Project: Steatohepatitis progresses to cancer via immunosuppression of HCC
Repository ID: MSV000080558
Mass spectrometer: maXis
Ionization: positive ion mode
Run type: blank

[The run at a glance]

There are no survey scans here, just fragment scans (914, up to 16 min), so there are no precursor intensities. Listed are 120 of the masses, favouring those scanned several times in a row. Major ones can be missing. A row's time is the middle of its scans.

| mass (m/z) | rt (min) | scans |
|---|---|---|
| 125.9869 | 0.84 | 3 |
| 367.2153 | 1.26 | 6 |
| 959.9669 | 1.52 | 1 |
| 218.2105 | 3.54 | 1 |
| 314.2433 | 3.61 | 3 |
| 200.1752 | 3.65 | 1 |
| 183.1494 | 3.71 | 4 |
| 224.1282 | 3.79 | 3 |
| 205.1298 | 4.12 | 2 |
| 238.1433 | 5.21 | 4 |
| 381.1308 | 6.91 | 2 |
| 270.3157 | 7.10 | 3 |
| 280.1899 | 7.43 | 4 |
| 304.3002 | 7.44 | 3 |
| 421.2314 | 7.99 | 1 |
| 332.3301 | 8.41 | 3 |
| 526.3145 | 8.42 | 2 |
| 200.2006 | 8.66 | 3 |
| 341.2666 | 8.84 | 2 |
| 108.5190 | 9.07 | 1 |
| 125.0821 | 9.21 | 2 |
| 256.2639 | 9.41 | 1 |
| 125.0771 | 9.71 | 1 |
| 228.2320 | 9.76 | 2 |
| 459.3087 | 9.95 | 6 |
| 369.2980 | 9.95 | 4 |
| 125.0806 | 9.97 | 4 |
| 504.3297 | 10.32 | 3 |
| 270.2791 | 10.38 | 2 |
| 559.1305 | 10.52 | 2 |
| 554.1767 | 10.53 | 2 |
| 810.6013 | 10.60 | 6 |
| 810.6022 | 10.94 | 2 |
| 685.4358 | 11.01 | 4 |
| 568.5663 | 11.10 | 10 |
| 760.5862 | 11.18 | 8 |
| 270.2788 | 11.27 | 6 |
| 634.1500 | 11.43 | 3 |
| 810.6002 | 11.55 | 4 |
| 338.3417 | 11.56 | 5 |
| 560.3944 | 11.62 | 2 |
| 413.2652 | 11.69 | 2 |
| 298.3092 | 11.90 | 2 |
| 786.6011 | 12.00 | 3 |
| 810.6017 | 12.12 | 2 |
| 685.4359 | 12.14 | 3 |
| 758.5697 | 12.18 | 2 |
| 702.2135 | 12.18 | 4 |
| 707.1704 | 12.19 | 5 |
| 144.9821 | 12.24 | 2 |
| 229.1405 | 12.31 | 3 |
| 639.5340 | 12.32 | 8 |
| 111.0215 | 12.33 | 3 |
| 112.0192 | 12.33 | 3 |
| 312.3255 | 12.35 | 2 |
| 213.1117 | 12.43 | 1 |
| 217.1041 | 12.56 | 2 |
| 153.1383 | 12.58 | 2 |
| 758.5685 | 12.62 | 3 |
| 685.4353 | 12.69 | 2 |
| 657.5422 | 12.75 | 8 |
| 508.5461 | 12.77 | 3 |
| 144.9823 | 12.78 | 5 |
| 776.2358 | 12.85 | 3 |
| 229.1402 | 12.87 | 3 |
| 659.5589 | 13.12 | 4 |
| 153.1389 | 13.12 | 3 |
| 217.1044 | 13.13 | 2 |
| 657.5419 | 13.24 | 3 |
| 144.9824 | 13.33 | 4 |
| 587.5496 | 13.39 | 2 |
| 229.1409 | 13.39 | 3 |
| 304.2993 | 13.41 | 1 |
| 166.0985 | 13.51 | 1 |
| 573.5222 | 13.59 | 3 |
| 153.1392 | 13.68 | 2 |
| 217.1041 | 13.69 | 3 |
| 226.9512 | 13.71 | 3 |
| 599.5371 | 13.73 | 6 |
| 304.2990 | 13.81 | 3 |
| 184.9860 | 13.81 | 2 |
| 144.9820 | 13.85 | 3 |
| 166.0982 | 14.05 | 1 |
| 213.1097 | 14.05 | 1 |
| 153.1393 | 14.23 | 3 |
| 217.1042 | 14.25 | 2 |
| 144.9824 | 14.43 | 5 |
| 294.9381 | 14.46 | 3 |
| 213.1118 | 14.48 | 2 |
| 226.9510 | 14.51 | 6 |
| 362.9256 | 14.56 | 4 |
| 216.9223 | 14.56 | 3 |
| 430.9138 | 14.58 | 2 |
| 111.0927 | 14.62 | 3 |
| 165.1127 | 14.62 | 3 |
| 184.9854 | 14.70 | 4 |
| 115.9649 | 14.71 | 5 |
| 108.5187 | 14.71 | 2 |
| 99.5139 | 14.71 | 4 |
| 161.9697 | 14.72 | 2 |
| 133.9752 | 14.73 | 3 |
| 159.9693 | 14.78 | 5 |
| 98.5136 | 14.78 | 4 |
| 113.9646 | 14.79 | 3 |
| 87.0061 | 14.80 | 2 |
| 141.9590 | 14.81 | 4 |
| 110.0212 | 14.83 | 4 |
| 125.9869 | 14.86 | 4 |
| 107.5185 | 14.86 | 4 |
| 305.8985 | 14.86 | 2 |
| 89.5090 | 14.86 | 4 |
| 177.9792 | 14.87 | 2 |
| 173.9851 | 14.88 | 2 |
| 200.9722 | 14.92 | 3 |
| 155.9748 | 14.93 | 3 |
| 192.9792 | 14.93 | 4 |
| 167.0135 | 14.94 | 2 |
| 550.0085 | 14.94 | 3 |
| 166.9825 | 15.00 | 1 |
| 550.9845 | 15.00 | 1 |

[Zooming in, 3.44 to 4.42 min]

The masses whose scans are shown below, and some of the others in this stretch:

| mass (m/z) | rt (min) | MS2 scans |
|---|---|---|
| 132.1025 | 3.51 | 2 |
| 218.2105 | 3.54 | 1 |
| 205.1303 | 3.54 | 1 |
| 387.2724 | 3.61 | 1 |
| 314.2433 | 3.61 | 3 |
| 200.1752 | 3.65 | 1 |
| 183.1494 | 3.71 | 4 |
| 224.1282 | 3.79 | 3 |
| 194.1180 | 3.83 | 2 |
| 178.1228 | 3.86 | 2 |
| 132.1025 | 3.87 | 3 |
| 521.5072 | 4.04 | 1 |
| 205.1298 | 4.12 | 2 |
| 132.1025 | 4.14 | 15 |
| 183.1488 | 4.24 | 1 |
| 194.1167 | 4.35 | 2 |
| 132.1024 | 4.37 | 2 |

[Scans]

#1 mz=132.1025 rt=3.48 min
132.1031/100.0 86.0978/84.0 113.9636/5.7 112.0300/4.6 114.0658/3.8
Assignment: [M+H]+ of C6H13NO2; a weak lead is Leucine, CC(C)CC(N)C(=O)O or something close to it. Estimated probability 0.64.
Annotated peaks: 86.0978 = C5H12N+ | 132.1031 = precursor

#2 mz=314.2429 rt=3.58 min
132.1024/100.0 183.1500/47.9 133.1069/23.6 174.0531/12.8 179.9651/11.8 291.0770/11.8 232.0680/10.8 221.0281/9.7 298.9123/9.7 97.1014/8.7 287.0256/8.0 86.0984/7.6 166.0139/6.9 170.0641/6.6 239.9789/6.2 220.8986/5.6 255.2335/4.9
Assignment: Best ion formula, uncertain: C16H32N3O3+. This ion alone may not settle the call. Estimated probability 0.65.
Annotated peaks: 97.1014 = C7H13+ | 132.1024 = C6H14NO2+ | 183.1500 = C10H19N2O+

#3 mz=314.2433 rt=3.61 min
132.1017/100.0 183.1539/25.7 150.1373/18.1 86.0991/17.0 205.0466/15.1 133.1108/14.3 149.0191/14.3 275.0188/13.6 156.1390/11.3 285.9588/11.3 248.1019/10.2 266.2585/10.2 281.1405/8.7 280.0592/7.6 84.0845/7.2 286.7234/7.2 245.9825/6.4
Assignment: Best ion formula, uncertain: C16H32N3O3+. This ion alone may not settle the call.

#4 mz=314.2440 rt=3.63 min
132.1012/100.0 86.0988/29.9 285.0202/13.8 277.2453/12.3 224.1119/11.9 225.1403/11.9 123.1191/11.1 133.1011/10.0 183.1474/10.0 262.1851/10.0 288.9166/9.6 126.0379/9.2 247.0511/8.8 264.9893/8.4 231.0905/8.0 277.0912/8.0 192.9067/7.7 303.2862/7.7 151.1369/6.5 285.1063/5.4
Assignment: Best ion formula, uncertain: C16H32N3O3+. This ion alone may not settle the call. Estimated probability 0.61.
Annotated peaks: 132.1012 = C6H14NO2+ | 133.1011 = C10H13+ | 183.1474 = C10H19N2O+

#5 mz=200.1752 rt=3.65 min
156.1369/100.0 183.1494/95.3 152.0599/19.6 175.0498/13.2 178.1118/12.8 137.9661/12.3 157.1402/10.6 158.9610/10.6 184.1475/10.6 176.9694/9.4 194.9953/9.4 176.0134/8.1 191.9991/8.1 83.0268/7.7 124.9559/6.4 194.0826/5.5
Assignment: Likely formula C10H21N3O ([M+H]+, ion C10H22N3O+). This scan alone may not settle the call. Estimated probability 0.72.
Annotated peaks: 156.1369 = C9H18NO+ | 183.1494 = C10H19N2O+

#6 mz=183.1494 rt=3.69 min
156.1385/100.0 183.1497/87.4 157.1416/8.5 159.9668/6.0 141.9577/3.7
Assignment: Elutes with scan 5, and the two masses fit one molecule, C10H21N3O, as [M+H]+ there and [M+H-NH3]+ here. So this ion is probably C10H19N2O+.
Annotated peaks: 156.1385 = C9H18NO+ | 183.1497 = precursor

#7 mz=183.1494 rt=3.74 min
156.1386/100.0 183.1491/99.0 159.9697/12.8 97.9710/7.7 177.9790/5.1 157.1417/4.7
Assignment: Appears at about the same time as scan 5, and the two masses fit one molecule, C10H21N3O, as [M+H]+ there and [M+H-NH3]+ here. That would make the ion C10H19N2O+.
Annotated peaks: 156.1386 = C9H18NO+ | 183.1491 = precursor

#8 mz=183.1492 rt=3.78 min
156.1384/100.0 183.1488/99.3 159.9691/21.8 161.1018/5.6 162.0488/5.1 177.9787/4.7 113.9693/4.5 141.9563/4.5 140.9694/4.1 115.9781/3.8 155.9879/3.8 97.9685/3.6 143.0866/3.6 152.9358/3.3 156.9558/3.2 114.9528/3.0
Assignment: Appears at about the same time as scan 5, and together they fit one molecule, C10H21N3O, as [M+H]+ there and [M+H-NH3]+ here. So this ion is probably C10H19N2O+.
Annotated peaks: 156.1384 = C9H18NO+ | 183.1488 = precursor

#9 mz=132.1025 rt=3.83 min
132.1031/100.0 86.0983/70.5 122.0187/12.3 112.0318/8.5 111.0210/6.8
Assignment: Best ion formula, uncertain: C6H14NO2+.

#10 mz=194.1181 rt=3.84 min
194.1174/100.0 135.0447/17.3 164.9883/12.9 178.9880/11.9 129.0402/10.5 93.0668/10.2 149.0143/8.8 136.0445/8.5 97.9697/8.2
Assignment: Best ion formula, uncertain: C11H16NO2+. This scan alone may not settle the call.

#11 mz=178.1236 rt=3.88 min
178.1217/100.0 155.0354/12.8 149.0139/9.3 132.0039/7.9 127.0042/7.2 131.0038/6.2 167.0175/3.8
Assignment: Best ion formula, uncertain: C11H16NO+. This scan alone may not settle the call.

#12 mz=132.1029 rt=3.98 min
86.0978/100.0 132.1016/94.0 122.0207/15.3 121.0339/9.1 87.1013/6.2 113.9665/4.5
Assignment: Likely formula C6H13NO2 ([M+H]+, ion C6H14NO2+). Estimated probability 0.84.
Chance of each structure for C6H13NO2 [M+H]+: Leucine, CC(C)CC(N)C(=O)O: 0.26 | Isoleucine, CCC(C)C(N)C(=O)O: 0.03 | none of these: 0.71
Annotated peaks: 86.0978 = C5H12N+ | 132.1016 = precursor

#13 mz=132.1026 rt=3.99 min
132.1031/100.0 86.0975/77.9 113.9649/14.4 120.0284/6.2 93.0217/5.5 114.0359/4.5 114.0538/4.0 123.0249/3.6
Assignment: Likely formula C6H13NO2 ([M+H]+, ion C6H14NO2+). Estimated probability 0.92. Likely class: Carboxylic acids and derivatives. This scan alone may not settle the call.
Chance of each structure for C6H13NO2 [M+H]+: Isoleucine, CCC(C)C(N)C(=O)O: 0.18 | Leucine, CC(C)CC(N)C(=O)O: 0.05 | none of these: 0.77
Annotated peaks: 86.0975 = C5H12N+ | 132.1031 = precursor

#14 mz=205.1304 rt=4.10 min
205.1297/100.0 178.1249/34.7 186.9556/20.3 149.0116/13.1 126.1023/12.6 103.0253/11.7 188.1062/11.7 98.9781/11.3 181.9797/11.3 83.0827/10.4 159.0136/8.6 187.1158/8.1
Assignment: Ion formula C10H18N2NaO+; adduct and structure open. This ion alone may not settle the call.

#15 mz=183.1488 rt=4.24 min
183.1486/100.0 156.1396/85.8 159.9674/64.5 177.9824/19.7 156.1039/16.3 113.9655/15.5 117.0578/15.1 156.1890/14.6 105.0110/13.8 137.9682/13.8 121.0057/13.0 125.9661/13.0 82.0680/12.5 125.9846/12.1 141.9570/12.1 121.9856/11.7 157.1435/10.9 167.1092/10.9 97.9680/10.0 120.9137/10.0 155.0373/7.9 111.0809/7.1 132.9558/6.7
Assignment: Ion formula C10H19N2O+; adduct and structure open. This scan alone may not settle the call. Much of the strong signal is not assigned to this ion.

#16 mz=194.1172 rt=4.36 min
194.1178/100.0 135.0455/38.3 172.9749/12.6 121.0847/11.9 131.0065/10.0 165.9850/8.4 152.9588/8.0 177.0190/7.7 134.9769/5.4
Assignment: Best ion formula, uncertain: C11H16NO2+.

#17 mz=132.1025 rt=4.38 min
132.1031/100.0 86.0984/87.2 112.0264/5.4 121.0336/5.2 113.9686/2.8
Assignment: Ion formula C6H14NO2+; adduct and structure open. This scan alone may not settle the call.

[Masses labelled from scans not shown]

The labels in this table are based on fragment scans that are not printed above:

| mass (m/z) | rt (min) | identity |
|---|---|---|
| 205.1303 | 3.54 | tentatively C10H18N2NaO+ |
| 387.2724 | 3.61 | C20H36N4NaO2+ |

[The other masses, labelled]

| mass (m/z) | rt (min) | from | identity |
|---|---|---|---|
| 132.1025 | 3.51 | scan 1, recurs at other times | tentatively Leucine or an isomer, C6H13NO2 [M+H]+ (perhaps background, or a peak's tail) |
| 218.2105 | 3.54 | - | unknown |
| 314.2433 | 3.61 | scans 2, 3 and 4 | tentatively C16H32N3O3+ |
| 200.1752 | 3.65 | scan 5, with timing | probably [M+NH4]+ of the molecule that gives 183.1494 (C10H18N2O) |
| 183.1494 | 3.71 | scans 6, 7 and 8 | probably C10H18N2O [M+H]+ |
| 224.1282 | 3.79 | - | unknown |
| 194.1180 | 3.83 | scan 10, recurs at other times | tentatively C11H16NO2+ (perhaps background, or a peak's tail) |
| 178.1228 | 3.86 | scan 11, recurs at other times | tentatively C11H16NO+ (perhaps background, or a peak's tail) |
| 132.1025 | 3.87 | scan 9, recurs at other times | tentatively C6H14NO2+ (perhaps background, or a peak's tail) |
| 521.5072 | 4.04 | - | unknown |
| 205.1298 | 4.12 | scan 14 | probably C10H18N2NaO+ |
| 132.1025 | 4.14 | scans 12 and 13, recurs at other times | probably C6H13NO2 [M+H]+ (perhaps background, or a peak's tail) |
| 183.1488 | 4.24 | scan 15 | probably C10H19N2O+ (the spectrum may be mixed) |
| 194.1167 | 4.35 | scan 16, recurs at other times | tentatively C11H16NO2+ (perhaps background, or a peak's tail) |
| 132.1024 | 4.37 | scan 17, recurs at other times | probably C6H14NO2+ (perhaps background, or a peak's tail) |

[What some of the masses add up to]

- At 3.71 min, 2 masses probably come from one molecule, C10H18N2O: 183.1494 [M+H]+ and 200.1752 [M+NH4]+.